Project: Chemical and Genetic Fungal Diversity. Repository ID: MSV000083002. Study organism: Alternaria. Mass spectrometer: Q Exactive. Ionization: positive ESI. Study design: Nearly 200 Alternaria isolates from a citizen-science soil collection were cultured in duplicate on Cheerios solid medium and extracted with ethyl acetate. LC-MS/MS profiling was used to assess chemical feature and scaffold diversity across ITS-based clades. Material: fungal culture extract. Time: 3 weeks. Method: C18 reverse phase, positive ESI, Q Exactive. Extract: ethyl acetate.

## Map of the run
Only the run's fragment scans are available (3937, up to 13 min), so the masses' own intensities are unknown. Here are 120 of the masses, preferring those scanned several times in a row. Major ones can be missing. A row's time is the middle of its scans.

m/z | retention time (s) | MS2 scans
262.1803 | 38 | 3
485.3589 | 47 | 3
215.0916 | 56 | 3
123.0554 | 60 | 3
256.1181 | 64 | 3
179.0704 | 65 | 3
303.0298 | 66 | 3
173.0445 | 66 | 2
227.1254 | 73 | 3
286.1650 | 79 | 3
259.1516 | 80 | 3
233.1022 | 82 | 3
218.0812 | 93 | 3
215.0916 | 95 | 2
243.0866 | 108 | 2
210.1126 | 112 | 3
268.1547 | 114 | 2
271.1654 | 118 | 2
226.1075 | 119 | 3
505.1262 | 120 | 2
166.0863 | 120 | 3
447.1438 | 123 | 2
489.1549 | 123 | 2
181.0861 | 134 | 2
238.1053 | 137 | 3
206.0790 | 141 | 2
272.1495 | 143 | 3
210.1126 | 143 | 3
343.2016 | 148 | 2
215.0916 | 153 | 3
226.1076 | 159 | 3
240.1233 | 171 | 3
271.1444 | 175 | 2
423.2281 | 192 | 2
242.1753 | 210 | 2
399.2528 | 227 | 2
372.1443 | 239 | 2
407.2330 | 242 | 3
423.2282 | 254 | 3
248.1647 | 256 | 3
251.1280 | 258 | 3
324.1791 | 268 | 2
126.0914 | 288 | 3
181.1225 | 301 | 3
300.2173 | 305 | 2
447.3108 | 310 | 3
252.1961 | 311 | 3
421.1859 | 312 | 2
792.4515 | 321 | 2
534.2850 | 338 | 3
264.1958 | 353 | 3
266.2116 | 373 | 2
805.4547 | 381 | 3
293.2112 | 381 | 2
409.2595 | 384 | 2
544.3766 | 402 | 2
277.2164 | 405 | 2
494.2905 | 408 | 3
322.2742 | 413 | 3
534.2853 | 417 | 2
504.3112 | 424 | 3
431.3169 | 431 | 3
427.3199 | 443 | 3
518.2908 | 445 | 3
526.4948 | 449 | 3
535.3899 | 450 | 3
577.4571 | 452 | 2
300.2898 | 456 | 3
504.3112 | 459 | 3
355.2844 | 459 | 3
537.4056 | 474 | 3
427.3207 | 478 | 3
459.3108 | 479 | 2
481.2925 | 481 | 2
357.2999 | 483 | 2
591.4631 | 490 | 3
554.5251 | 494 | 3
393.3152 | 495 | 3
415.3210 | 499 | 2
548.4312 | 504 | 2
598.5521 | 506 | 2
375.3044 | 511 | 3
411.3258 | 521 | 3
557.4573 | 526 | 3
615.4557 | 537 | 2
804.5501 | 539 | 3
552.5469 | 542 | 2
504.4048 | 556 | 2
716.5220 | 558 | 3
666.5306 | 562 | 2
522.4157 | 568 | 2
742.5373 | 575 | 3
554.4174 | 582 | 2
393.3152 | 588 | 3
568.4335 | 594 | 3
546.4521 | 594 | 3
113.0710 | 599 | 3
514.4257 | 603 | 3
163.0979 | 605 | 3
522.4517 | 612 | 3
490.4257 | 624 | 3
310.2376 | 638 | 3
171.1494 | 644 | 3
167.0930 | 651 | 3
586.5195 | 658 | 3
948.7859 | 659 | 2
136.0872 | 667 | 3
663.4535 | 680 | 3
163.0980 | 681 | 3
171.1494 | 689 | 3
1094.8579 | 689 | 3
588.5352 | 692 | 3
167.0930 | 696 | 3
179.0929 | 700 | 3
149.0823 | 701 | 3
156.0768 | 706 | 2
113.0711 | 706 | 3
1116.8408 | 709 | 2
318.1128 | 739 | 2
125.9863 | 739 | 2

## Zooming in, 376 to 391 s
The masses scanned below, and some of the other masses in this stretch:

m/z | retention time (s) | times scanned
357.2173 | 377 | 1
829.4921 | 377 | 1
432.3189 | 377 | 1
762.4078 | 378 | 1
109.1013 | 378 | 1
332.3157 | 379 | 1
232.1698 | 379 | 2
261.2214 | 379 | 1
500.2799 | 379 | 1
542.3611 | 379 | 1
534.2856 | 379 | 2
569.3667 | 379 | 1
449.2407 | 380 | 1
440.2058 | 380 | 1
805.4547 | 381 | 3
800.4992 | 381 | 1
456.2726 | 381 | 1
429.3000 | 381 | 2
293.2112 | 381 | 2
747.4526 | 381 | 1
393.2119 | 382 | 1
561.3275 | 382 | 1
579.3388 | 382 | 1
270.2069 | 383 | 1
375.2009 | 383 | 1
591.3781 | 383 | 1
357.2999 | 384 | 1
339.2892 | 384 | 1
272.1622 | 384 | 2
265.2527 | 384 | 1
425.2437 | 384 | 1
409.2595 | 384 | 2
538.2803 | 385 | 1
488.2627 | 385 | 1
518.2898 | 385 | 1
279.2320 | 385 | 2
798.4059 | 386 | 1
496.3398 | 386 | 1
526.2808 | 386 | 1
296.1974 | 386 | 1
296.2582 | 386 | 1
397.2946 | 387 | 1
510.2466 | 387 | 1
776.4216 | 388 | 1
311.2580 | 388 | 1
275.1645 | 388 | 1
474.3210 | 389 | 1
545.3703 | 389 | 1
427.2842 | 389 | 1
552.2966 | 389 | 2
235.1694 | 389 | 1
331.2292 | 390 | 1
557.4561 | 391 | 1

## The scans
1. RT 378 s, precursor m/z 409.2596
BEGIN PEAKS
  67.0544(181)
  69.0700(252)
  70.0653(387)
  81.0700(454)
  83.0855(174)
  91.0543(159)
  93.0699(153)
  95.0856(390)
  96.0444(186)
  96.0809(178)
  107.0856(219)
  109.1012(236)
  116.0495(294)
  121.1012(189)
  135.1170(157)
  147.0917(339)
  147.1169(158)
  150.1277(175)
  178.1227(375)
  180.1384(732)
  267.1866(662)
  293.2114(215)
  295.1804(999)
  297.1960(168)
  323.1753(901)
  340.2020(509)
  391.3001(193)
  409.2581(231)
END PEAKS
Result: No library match. Candidate ion formulas, none certain: C24H33N4O2+ 0.53. Top candidate: [M+H]+ of C24H32N4O2. If C24H33N4O2+: assigned ions: 340.2020 C20H26N3O2+, 323.1753 C20H23N2O2+, 297.1960 C19H25N2O+, 295.1804 C19H23N2O+, 267.1866 C18H23N2+, 180.1384 C11H18NO+, 178.1227 C11H16NO+, 150.1277 C10H16N+, 147.1169 C11H15+, 147.0917 C9H11N2+, 135.1170 C10H15+, 121.1012 C9H13+, 116.0495 C8H6N+, 109.1012 C8H13+, 107.0856 C8H11+, 96.0809 C6H10N+, 96.0444 C5H6NO+, 95.0856 C7H11+, 93.0699 C7H9+, 91.0543 C7H7+, 83.0855 C6H11+, 81.0700 C6H9+, 70.0653 C4H8N+, 69.0700 C5H9+, 67.0544 C5H7+.

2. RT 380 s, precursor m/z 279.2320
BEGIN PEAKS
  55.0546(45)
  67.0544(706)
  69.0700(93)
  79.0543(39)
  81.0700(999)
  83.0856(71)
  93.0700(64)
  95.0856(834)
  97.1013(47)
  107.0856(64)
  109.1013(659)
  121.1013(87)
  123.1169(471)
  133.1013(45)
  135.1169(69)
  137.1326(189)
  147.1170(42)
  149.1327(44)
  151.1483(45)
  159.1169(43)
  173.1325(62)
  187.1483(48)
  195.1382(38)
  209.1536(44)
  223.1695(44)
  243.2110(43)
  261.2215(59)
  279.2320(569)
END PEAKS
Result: The ion is C18H31O2+. Estimated probability 1.00. Class: Fatty Acyls. Possibly formed in the source.
Fragment ions:
  m/z 279.2320 C18H31O2+ (precursor)
  m/z 261.2215 C18H29O+ loss of H2O
  m/z 243.2110 C18H27+ loss of 2 H2O
  m/z 223.1695 C14H23O2+ loss of C4H8
  m/z 209.1536 C13H21O2+ loss of C5H10
  m/z 151.1483 C11H19+
  m/z 149.1327 C11H17+
  m/z 147.1170 C11H15+
  m/z 137.1326 C10H17+
  m/z 135.1169 C10H15+
  m/z 133.1013 C10H13+
  m/z 123.1169 C9H15+
  m/z 121.1013 C9H13+
  m/z 109.1013 C8H13+
  m/z 107.0856 C8H11+
  m/z 97.1013 C7H13+
  m/z 95.0856 C7H11+
  m/z 93.0700 C7H9+
  m/z 83.0856 C6H11+
  m/z 81.0700 C6H9+
  m/z 69.0700 C5H9+
  m/z 67.0544 C5H7+
  m/z 55.0546 C4H7+

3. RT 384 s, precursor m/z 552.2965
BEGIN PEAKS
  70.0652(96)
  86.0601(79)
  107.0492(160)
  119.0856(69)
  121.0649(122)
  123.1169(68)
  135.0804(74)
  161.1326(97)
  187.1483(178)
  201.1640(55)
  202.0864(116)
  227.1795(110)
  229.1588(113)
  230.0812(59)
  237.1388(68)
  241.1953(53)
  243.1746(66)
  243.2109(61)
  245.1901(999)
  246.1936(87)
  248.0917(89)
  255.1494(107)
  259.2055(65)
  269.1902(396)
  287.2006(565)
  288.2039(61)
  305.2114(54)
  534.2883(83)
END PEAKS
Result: Ion formula probably C32H42NO7+. Another ion of the same compound would help confirm this. Estimated probability 0.58.
Fragment ions:
  m/z 305.2114 C19H29O3+
  m/z 287.2006 C19H27O2+
  m/z 269.1902 C19H25O+
  m/z 259.2055 C18H27O+
  m/z 248.0917 C13H14NO4+
  m/z 245.1901 C17H25O+
  m/z 243.2109 C18H27+
  m/z 243.1746 C17H23O+
  m/z 241.1953 C18H25+
  m/z 230.0812 C13H12NO3+
  m/z 229.1588 C16H21O+
  m/z 227.1795 C17H23+
  m/z 202.0864 C12H12NO2+
  m/z 201.1640 C15H21+
  m/z 187.1483 C14H19+
  m/z 161.1326 C12H17+
  m/z 135.0804 C9H11O+
  m/z 123.1169 C9H15+
  m/z 121.0649 C8H9O+
  m/z 119.0856 C9H11+
  m/z 107.0492 C7H7O+
  m/z 86.0601 C4H8NO+
  m/z 70.0652 C4H8N+

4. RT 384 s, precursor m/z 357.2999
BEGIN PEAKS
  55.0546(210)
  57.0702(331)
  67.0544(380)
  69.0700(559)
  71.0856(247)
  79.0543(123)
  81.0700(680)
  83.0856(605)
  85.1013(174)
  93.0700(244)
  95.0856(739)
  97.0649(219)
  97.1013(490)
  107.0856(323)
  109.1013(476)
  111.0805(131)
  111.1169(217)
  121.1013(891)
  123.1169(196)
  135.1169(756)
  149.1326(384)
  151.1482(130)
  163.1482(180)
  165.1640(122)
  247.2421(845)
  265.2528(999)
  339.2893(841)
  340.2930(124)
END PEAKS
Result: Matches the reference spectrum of MG 18:1: C21H40O4, ion [M+H]+. Belongs to monoacylglycerol.
Fragment ions:
  m/z 339.2893 C21H39O3+ loss of H2O
  m/z 265.2528 C18H33O+ loss of C3H8O3
  m/z 247.2421 C18H31+
  m/z 165.1640 C12H21+
  m/z 163.1482 C12H19+
  m/z 151.1482 C11H19+
  m/z 149.1326 C11H17+
  m/z 135.1169 C10H15+
  m/z 123.1169 C9H15+
  m/z 121.1013 C9H13+
  m/z 111.1169 C8H15+
  m/z 111.0805 C7H11O+
  m/z 109.1013 C8H13+
  m/z 107.0856 C8H11+
  m/z 97.1013 C7H13+
  m/z 97.0649 C6H9O+
  m/z 95.0856 C7H11+
  m/z 93.0700 C7H9+
  m/z 85.1013 C6H13+
  m/z 83.0856 C6H11+
  m/z 81.0700 C6H9+
  m/z 79.0543 C6H7+
  m/z 71.0856 C5H11+
  m/z 69.0700 C5H9+
  m/z 67.0544 C5H7+
  m/z 57.0702 C4H9+
  m/z 55.0546 C4H7+

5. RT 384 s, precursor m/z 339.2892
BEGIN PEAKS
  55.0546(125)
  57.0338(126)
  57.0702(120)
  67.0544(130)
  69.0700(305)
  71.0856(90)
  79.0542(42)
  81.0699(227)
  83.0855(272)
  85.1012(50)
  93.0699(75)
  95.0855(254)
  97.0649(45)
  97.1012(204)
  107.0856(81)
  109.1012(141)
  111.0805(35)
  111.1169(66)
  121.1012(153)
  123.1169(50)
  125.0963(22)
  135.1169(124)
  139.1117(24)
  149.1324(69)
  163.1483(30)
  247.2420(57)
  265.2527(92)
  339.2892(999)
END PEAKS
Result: Appears at about the same time as scan 4, and the two masses fit one molecule, C21H40O4, as [M+H]+ there and [M+H-H2O]+ here. So this ion is probably C21H39O3+.
Fragment ions:
  m/z 339.2892 C21H39O3+ (precursor)
  m/z 265.2527 C18H33O+ loss of C3H6O2
  m/z 247.2420 C18H31+ loss of C3H8O3
  m/z 163.1483 C12H19+
  m/z 149.1324 C11H17+
  m/z 139.1117 C9H15O+
  m/z 135.1169 C10H15+
  m/z 125.0963 C8H13O+
  m/z 123.1169 C9H15+
  m/z 121.1012 C9H13+
  m/z 111.1169 C8H15+
  m/z 111.0805 C7H11O+
  m/z 109.1012 C8H13+
  m/z 107.0856 C8H11+
  m/z 97.1012 C7H13+
  m/z 97.0649 C6H9O+
  m/z 95.0855 C7H11+
  m/z 93.0699 C7H9+
  m/z 85.1012 C6H13+
  m/z 83.0855 C6H11+
  m/z 81.0699 C6H9+
  m/z 79.0542 C6H7+
  m/z 71.0856 C5H11+
  m/z 69.0700 C5H9+
  m/z 67.0544 C5H7+
  m/z 57.0702 C4H9+
  m/z 57.0338 C3H5O+
  m/z 55.0546 C4H7+

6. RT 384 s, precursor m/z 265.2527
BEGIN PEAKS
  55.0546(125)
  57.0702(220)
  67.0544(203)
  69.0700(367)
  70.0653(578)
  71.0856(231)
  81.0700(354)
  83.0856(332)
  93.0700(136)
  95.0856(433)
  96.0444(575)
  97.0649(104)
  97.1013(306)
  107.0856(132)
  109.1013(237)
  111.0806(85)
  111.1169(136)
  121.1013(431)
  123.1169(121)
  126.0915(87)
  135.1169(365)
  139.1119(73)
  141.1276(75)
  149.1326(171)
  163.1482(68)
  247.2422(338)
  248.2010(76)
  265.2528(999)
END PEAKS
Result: Level 4: C18H33O+.
Fragment ions:
  m/z 265.2528 C18H33O+ (precursor)
  m/z 247.2422 C18H31+ loss of H2O
  m/z 163.1482 C12H19+
  m/z 149.1326 C11H17+
  m/z 141.1276 C9H17O+
  m/z 139.1119 C9H15O+
  m/z 135.1169 C10H15+
  m/z 123.1169 C9H15+
  m/z 121.1013 C9H13+
  m/z 111.1169 C8H15+
  m/z 111.0806 C7H11O+
  m/z 109.1013 C8H13+
  m/z 107.0856 C8H11+
  m/z 97.1013 C7H13+
  m/z 97.0649 C6H9O+
  m/z 95.0856 C7H11+
  m/z 93.0700 C7H9+
  m/z 83.0856 C6H11+
  m/z 81.0700 C6H9+
  m/z 71.0856 C5H11+
  m/z 69.0700 C5H9+
  m/z 67.0544 C5H7+
  m/z 57.0702 C4H9+
  m/z 55.0546 C4H7+

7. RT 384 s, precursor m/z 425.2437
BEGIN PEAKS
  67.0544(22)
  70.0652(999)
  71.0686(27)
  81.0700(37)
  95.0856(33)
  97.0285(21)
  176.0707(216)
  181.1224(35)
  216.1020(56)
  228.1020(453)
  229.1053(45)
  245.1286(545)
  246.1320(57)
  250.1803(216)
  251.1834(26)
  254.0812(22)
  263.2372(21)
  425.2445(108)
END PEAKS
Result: C25H33N2O4+; most likely C25H32N2O4 as [M+H]+. No structure assigned. Estimated probability 0.81.
Fragment ions:
  m/z 425.2445 C25H33N2O4+ (precursor)
  m/z 250.1803 C15H24NO2+
  m/z 245.1286 C14H17N2O2+
  m/z 228.1020 C14H14NO2+
  m/z 216.1020 C13H14NO2+
  m/z 176.0707 C10H10NO2+
  m/z 70.0652 C4H8N+

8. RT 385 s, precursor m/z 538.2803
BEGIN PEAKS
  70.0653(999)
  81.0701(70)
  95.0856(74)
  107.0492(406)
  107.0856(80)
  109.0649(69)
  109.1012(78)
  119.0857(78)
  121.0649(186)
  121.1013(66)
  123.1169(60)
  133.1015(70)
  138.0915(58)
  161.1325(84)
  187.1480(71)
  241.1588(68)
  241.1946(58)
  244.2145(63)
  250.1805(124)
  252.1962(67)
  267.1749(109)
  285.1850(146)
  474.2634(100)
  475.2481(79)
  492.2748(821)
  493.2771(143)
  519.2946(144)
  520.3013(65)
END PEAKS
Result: Formula only (level 4): C31H39NO7, [M+H]+.
Fragment ions:
  m/z 492.2748 C30H38NO5+ loss of CH2O2
  m/z 475.2481 C30H35O5+ loss of CH5NO2
  m/z 474.2634 C30H36NO4+ loss of CH2O2 + H2O
  m/z 285.1850 C19H25O2+
  m/z 267.1749 C19H23O+
  m/z 252.1962 C15H26NO2+
  m/z 250.1805 C15H24NO2+
  m/z 241.1946 C18H25+
  m/z 241.1588 C17H21O+
  m/z 187.1480 C14H19+
  m/z 161.1325 C12H17+
  m/z 138.0915 C8H12NO+
  m/z 133.1015 C10H13+
  m/z 123.1169 C9H15+
  m/z 121.1013 C9H13+
  m/z 121.0649 C8H9O+
  m/z 119.0857 C9H11+
  m/z 109.1012 C8H13+
  m/z 109.0649 C7H9O+
  m/z 107.0856 C8H11+
  m/z 107.0492 C7H7O+
  m/z 95.0856 C7H11+
  m/z 81.0701 C6H9+
  m/z 70.0653 C4H8N+

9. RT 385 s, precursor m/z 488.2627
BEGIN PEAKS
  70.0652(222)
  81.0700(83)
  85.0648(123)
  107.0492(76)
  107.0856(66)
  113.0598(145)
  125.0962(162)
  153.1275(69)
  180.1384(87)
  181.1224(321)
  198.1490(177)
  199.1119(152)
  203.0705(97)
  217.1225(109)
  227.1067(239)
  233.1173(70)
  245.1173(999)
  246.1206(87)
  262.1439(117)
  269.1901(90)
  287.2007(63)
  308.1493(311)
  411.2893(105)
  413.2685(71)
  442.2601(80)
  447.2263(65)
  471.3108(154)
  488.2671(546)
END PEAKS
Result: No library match. No confident formula. By mass alone: 153.1275 C10H17O+, 125.0962 C8H13O+, 113.0598 C6H9O2+, 107.0856 C8H11+, 107.0492 C7H7O+, 85.0648 C5H9O+, 81.0700 C6H9+, 70.0652 C4H8N+. Commonly read as 70.0652 (proline immonium), though other structures fit.

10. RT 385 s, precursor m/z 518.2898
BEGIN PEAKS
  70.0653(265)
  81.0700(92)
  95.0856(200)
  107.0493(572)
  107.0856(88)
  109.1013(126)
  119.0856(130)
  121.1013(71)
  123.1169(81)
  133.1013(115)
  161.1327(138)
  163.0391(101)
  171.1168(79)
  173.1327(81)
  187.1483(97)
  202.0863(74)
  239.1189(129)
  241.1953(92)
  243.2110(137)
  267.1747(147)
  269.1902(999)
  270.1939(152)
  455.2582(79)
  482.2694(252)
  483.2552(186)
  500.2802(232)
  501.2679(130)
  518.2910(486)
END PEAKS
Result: C32H40NO5+; most likely C32H39NO5 as [M+H]+. No structure assigned. Estimated probability 0.84.
Fragment ions:
  m/z 518.2910 C32H40NO5+ (precursor)
  m/z 500.2802 C32H38NO4+ loss of H2O
  m/z 482.2694 C32H36NO3+ loss of 2 H2O
  m/z 455.2582 C31H35O3+ loss of CH5NO2
  m/z 269.1902 C19H25O+
  m/z 267.1747 C19H23O+
  m/z 243.2110 C18H27+
  m/z 241.1953 C18H25+
  m/z 202.0863 C12H12NO2+
  m/z 187.1483 C14H19+
  m/z 173.1327 C13H17+
  m/z 171.1168 C13H15+
  m/z 163.0391 C9H7O3+
  m/z 161.1327 C12H17+
  m/z 133.1013 C10H13+
  m/z 123.1169 C9H15+
  m/z 121.1013 C9H13+
  m/z 119.0856 C9H11+
  m/z 109.1013 C8H13+
  m/z 107.0856 C8H11+
  m/z 107.0493 C7H7O+
  m/z 95.0856 C7H11+
  m/z 81.0700 C6H9+
  m/z 70.0653 C4H8N+
Possible structures for C32H39NO5 [M+H]+ (probability):
  C=CC1(C)C=C(C)C2C3C(Oc4ccc(cc4)CC4(O)NC(=O)C5(OC45)C(=O)C31)C1C(C)CC(C)CC21C (0.15)
  something else (0.85)

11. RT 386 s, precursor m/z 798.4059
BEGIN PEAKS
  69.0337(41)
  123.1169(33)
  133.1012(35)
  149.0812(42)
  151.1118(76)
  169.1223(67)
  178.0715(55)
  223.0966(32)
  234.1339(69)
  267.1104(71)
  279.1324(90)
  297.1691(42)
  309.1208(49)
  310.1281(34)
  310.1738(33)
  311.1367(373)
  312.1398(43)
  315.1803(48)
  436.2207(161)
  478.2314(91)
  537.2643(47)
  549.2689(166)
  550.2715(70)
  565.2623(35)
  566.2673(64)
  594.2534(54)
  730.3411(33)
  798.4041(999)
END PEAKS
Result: C42H57N5NaO9+; most likely C42H57N5O9 as [M+Na]+. No structure assigned. Another ion of the same compound would help confirm this. Estimated probability 0.75.
Fragment ions:
  m/z 798.4041 C42H57N5NaO9+ (precursor)
  m/z 730.3411 C37H49N5NaO9+ loss of C5H8
  m/z 594.2534 C28H37N5NaO8+
  m/z 566.2673 C36H38O6+•
  m/z 565.2623 C28H38N4NaO7+
  m/z 549.2689 C28H38N4NaO6+
  m/z 537.2643 C35H37O5+
  m/z 311.1367 C16H20N2NaO3+
  m/z 310.1738 C13H25N3NaO4+
  m/z 309.1208 C16H18N2NaO3+
  m/z 279.1324 C12H20N2NaO4+
  m/z 267.1104 C14H16N2NaO2+
  m/z 234.1339 C10H20NO5+
  m/z 169.1223 C10H17O2+
  m/z 151.1118 C10H15O+
  m/z 149.0812 C6H13O4+
  m/z 133.1012 C10H13+
  m/z 123.1169 C9H15+
  m/z 69.0337 C4H5O+

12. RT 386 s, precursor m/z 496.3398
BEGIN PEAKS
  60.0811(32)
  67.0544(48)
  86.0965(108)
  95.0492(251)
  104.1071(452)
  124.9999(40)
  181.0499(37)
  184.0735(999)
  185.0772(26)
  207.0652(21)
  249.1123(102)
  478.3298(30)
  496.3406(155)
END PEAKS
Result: Level 3: LPC 16:0 | C24H50NO7P | [M+H]+.
Fragment ions:
  m/z 496.3406 C24H51NO7P+ (precursor)
  m/z 249.1123 C14H17O4+
  m/z 184.0735 C5H15NO4P+
  m/z 124.9999 C2H6O4P+
  m/z 104.1071 C5H14NO+
  m/z 95.0492 C6H7O+
  m/z 86.0965 C5H12N+
  m/z 67.0544 C5H7+

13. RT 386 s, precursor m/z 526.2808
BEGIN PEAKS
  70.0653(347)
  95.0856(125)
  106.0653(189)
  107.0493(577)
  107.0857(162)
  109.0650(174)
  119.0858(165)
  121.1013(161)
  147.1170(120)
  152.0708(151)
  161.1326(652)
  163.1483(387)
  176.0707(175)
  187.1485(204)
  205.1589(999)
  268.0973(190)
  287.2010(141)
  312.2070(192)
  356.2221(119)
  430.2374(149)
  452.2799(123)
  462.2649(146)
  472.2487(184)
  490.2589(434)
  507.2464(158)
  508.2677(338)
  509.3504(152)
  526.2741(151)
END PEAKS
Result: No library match. Candidate ion formulas, none certain: C30H40NO7+ 0.87. Top candidate: [M+H]+ of C30H39NO7. If C30H40NO7+: assigned ions: 490.2589 C30H36NO5+, 472.2487 C30H34NO4+, 462.2649 C29H36NO4+, 452.2799 C28H38NO4+, 430.2374 C28H32NO3+, 356.2221 C22H30NO3+, 287.2010 C19H27O2+, 268.0973 C16H14NO3+, 205.1589 C14H21O+, 187.1485 C14H19+, 176.0707 C10H10NO2+, 163.1483 C12H19+, 161.1326 C12H17+, 152.0708 C8H10NO2+, 147.1170 C11H15+, 121.1013 C9H13+, 119.0858 C9H11+, 109.0650 C7H9O+, 107.0857 C8H11+, 107.0493 C7H7O+, 106.0653 C7H8N+, 95.0856 C7H11+, 70.0653 C4H8N+. Losses from the precursor: 2 H2O to 490.2589, 3 H2O to 472.2487, CH2O2 + H2O to 462.2649, C2H2O3 to 452.2799.

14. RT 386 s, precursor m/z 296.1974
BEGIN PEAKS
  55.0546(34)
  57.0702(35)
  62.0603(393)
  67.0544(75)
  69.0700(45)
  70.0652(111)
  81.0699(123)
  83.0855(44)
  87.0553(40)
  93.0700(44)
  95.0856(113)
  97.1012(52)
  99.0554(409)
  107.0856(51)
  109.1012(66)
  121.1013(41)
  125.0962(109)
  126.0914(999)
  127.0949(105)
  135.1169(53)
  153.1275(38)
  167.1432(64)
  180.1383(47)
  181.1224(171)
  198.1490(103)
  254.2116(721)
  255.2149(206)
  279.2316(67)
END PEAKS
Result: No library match. No confident formula. By mass alone: 167.1432 C11H19O+, 135.1169 C10H15+, 126.0914 C7H12NO+, 125.0962 C8H13O+, 109.1012 C8H13+, 107.0856 C8H11+, 99.0554 C4H7N2O+, 97.1012 C7H13+, 95.0856 C7H11+, 81.0699 C6H9+, 70.0652 C4H8N+, 67.0544 C5H7+, 62.0603 C2H8NO+.

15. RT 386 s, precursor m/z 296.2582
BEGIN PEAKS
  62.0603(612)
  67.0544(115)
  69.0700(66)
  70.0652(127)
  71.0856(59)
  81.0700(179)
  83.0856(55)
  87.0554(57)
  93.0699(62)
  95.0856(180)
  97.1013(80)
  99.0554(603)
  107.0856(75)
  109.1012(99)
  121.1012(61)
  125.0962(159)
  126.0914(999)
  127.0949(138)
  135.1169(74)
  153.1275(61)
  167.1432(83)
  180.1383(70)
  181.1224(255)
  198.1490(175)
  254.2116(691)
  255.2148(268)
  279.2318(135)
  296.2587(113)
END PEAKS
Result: NAE 16:2, C18H33NO2, [M+H]+; N-acylethanolamine by its class-specific fragments.
Fragment ions:
  m/z 296.2587 C18H34NO2+ (precursor)
  m/z 279.2318 C18H31O2+ loss of NH3
  m/z 254.2116 C15H28NO2+ loss of C3H6
  m/z 198.1490 C11H20NO2+ loss of C7H14
  m/z 181.1224 C11H17O2+
  m/z 180.1383 C11H18NO+
  m/z 167.1432 C11H19O+
  m/z 153.1275 C10H17O+
  m/z 135.1169 C10H15+
  m/z 126.0914 C7H12NO+
  m/z 125.0962 C8H13O+
  m/z 121.1012 C9H13+
  m/z 109.1012 C8H13+
  m/z 107.0856 C8H11+
  m/z 97.1013 C7H13+
  m/z 95.0856 C7H11+
  m/z 93.0699 C7H9+
  m/z 83.0856 C6H11+
  m/z 81.0700 C6H9+
  m/z 71.0856 C5H11+
  m/z 70.0652 C4H8N+
  m/z 69.0700 C5H9+
  m/z 67.0544 C5H7+
  m/z 62.0603 C2H8NO+

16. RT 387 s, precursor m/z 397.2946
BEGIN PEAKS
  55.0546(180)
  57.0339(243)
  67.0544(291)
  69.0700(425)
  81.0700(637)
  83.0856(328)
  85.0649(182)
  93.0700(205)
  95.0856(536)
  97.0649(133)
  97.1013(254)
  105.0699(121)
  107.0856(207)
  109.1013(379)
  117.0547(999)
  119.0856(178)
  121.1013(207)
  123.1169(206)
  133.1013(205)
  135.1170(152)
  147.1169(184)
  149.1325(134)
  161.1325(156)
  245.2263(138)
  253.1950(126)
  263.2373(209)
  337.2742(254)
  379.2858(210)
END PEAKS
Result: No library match. No confident formula. Losses from the precursor: C2H4O2 to 337.2742. By mass alone: 161.1325 C12H17+, 149.1325 C11H17+, 147.1169 C11H15+, 135.1170 C10H15+, 133.1013 C10H13+, 123.1169 C9H15+, 121.1013 C9H13+, 119.0856 C9H11+, 117.0547 C5H9O3+, 109.1013 C8H13+, 107.0856 C8H11+, 105.0699 C8H9+, 97.1013 C7H13+, 97.0649 C6H9O+, 95.0856 C7H11+, 93.0700 C7H9+, 85.0649 C5H9O+, 83.0856 C6H11+, 81.0700 C6H9+, 69.0700 C5H9+, 67.0544 C5H7+, 57.0339 C3H5O+, 55.0546 C4H7+.

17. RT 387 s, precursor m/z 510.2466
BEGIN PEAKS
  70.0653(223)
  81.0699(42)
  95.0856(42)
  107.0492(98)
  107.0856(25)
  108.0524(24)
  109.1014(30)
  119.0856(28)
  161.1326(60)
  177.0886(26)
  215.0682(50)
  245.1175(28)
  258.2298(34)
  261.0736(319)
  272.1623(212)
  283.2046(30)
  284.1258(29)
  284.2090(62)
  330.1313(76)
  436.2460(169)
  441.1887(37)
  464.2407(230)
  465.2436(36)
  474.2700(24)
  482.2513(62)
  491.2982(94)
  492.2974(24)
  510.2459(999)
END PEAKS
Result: Ion formula probably C27H37NNaO7+. Estimated probability 0.57.
Fragment ions:
  m/z 510.2459 C27H37NNaO7+ (precursor)
  m/z 482.2513 C26H37NNaO6+ loss of CO
  m/z 464.2407 C26H35NNaO5+ loss of CH2O2
  m/z 441.1887 C23H30NaO7+ loss of C4H7N
  m/z 436.2460 C25H35NNaO4+ loss of C2H2O3
  m/z 330.1313 C16H21NNaO5+
  m/z 284.1258 C15H19NNaO3+
  m/z 272.1623 C15H23NNaO2+
  m/z 261.0736 C12H14NaO5+
  m/z 245.1175 C15H17O3+
  m/z 215.0682 C11H12NaO3+
  m/z 177.0886 C9H14NaO2+
  m/z 161.1326 C12H17+
  m/z 119.0856 C9H11+
  m/z 109.1014 C8H13+
  m/z 107.0856 C8H11+
  m/z 107.0492 C7H7O+
  m/z 95.0856 C7H11+
  m/z 81.0699 C6H9+
  m/z 70.0653 C4H8N+

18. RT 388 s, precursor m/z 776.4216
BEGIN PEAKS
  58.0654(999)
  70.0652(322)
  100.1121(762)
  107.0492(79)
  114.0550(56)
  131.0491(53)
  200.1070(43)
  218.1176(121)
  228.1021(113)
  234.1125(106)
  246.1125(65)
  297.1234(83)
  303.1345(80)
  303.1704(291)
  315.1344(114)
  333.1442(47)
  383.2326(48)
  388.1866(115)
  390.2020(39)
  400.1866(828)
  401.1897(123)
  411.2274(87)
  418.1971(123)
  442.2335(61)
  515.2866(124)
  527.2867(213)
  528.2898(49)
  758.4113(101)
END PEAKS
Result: Comes out with scan 11, and together they fit one molecule, C42H57N5O9, as [M+Na]+ there and [M+H]+ here. The ion is then C42H58N5O9+.
Fragment ions:
  m/z 758.4113 C42H56N5O8+ loss of H2O
  m/z 527.2867 C28H39N4O6+
  m/z 515.2866 C27H39N4O6+
  m/z 442.2335 C24H32N3O5+
  m/z 418.1971 C21H28N3O6+
  m/z 411.2274 C24H31N2O4+
  m/z 400.1866 C21H26N3O5+
  m/z 388.1866 C20H26N3O5+
  m/z 383.2326 C23H31N2O3+
  m/z 333.1442 C17H21N2O5+
  m/z 315.1344 C17H19N2O4+
  m/z 303.1704 C17H23N2O3+
  m/z 303.1345 C16H19N2O4+
  m/z 297.1234 C17H17N2O3+
  m/z 246.1125 C14H16NO3+
  m/z 234.1125 C13H16NO3+
  m/z 228.1021 C14H14NO2+
  m/z 218.1176 C13H16NO2+
  m/z 200.1070 C13H14NO+
  m/z 131.0491 C9H7O+
  m/z 114.0550 C5H8NO2+
  m/z 107.0492 C7H7O+
  m/z 100.1121 C6H14N+
  m/z 70.0652 C4H8N+
  m/z 58.0654 C3H8N+

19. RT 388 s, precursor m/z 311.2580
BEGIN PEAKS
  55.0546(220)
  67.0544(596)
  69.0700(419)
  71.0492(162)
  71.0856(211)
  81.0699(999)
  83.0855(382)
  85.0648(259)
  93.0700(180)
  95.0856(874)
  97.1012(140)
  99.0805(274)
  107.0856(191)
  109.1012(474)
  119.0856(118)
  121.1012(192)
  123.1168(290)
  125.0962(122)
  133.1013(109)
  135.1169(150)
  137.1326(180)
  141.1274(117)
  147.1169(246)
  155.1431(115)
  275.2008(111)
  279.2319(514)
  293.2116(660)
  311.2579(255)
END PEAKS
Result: The ion is C19H35O3+. Estimated probability 1.00.
Fragment ions:
  m/z 311.2579 C19H35O3+ (precursor)
  m/z 279.2319 C18H31O2+ loss of CH4O
  m/z 155.1431 C10H19O+
  m/z 147.1169 C11H15+
  m/z 141.1274 C9H17O+
  m/z 137.1326 C10H17+
  m/z 135.1169 C10H15+
  m/z 133.1013 C10H13+
  m/z 125.0962 C8H13O+
  m/z 123.1168 C9H15+
  m/z 121.1012 C9H13+
  m/z 119.0856 C9H11+
  m/z 109.1012 C8H13+
  m/z 107.0856 C8H11+
  m/z 99.0805 C6H11O+
  m/z 97.1012 C7H13+
  m/z 95.0856 C7H11+
  m/z 93.0700 C7H9+
  m/z 85.0648 C5H9O+
  m/z 83.0855 C6H11+
  m/z 81.0699 C6H9+
  m/z 71.0856 C5H11+
  m/z 71.0492 C4H7O+
  m/z 69.0700 C5H9+
  m/z 67.0544 C5H7+
  m/z 55.0546 C4H7+

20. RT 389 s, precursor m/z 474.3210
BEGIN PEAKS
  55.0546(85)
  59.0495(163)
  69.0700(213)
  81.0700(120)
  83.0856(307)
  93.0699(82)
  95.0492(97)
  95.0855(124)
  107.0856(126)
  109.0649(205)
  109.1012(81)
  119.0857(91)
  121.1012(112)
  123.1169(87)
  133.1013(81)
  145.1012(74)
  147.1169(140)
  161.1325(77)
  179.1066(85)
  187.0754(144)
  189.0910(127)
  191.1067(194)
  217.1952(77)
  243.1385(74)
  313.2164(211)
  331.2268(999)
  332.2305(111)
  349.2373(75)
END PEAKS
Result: Ion formula probably C28H44NO5+. Another ion of the same compound would help confirm this. Estimated probability 0.78.
Fragment ions:
  m/z 349.2373 C21H33O4+
  m/z 331.2268 C21H31O3+
  m/z 313.2164 C21H29O2+
  m/z 243.1385 C16H19O2+
  m/z 217.1952 C16H25+
  m/z 191.1067 C12H15O2+
  m/z 189.0910 C12H13O2+
  m/z 187.0754 C12H11O2+
  m/z 179.1066 C11H15O2+
  m/z 161.1325 C12H17+
  m/z 147.1169 C11H15+
  m/z 145.1012 C11H13+
  m/z 133.1013 C10H13+
  m/z 123.1169 C9H15+
  m/z 121.1012 C9H13+
  m/z 119.0857 C9H11+
  m/z 109.1012 C8H13+
  m/z 109.0649 C7H9O+
  m/z 107.0856 C8H11+
  m/z 95.0855 C7H11+
  m/z 95.0492 C6H7O+
  m/z 93.0699 C7H9+
  m/z 83.0856 C6H11+
  m/z 81.0700 C6H9+
  m/z 69.0700 C5H9+
  m/z 59.0495 C3H7O+
  m/z 55.0546 C4H7+

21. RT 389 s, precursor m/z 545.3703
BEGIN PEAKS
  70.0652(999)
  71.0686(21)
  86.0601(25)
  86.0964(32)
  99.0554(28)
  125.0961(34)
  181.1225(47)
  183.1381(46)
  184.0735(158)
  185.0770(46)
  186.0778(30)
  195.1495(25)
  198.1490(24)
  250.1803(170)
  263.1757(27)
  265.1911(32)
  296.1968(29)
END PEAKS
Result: Ion formula probably C30H49N4O5+. Estimated probability 0.57.
Fragment ions:
  m/z 250.1803 C15H24NO2+
  m/z 183.1381 C11H19O2+
  m/z 181.1225 C11H17O2+
  m/z 70.0652 C4H8N+

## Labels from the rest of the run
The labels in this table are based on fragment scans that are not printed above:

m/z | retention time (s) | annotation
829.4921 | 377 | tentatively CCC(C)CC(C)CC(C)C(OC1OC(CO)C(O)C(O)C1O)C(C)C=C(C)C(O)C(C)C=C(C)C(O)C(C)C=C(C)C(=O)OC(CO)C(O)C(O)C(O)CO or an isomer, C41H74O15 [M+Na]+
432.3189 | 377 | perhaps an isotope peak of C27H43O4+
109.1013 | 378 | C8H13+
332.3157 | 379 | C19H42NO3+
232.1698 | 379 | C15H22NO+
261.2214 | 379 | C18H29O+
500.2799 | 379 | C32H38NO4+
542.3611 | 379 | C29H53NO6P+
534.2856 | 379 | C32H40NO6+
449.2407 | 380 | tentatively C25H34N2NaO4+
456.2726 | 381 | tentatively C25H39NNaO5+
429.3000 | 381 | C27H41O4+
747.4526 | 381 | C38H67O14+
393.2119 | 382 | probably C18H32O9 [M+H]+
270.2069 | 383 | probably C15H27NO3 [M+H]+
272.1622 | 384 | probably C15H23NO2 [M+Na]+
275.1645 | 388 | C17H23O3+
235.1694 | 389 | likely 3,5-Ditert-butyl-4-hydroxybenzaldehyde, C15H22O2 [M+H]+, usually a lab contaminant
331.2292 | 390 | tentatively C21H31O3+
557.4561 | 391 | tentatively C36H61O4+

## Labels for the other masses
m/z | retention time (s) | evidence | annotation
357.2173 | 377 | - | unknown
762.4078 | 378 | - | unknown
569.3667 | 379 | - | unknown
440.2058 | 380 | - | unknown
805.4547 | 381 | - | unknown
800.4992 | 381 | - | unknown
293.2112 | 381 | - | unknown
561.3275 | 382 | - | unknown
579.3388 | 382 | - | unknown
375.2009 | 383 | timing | probably [M+H-H2O]+ of the molecule that gives 393.2119 (C18H32O9)
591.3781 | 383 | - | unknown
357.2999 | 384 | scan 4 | putatively MG 18:1, C21H40O4 [M+H]+
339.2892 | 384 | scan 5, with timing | probably [M+H-H2O]+ of the molecule that gives 357.2999 (putatively MG 18:1)
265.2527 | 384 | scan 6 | C18H33O+
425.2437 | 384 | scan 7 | probably C25H32N2O4 [M+H]+
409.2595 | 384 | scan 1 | unknown
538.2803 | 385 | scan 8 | probably C31H39NO7 [M+H]+
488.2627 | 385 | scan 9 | unknown
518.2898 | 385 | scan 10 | probably C32H39NO5 [M+H]+
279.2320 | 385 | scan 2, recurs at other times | C18H31O2+ (perhaps background, or a peak's tail)
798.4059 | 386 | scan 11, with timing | probably [M+Na]+ of the molecule that gives 776.4216 (C42H57N5O9)
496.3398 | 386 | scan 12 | LPC 16:0, C24H50NO7P [M+H]+
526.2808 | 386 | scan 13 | unknown
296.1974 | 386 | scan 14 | unknown
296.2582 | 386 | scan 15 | NAE 16:2, C18H33NO2 [M+H]+
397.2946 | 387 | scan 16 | unknown
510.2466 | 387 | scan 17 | tentatively C27H37NNaO7+
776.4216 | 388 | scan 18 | probably C42H57N5O9 [M+H]+
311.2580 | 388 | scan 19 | C19H35O3+
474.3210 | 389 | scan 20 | tentatively C28H44NO5+
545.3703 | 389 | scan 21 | tentatively C30H49N4O5+
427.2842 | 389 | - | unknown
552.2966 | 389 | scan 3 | tentatively C32H42NO7+

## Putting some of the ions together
- At 382 s, 2 masses probably come from one molecule, C18H32O9: 393.2119 [M+H]+ and 375.2009 [M+H-H2O]+.
- At 384 s, 2 masses probably come from one molecule, putatively MG 18:1 (C21H40O4): 357.2999 [M+H]+ and 339.2892 [M+H-H2O]+.
- At 388 s, 2 masses probably come from one molecule, C42H57N5O9: 776.4216 [M+H]+ and 798.4059 [M+Na]+.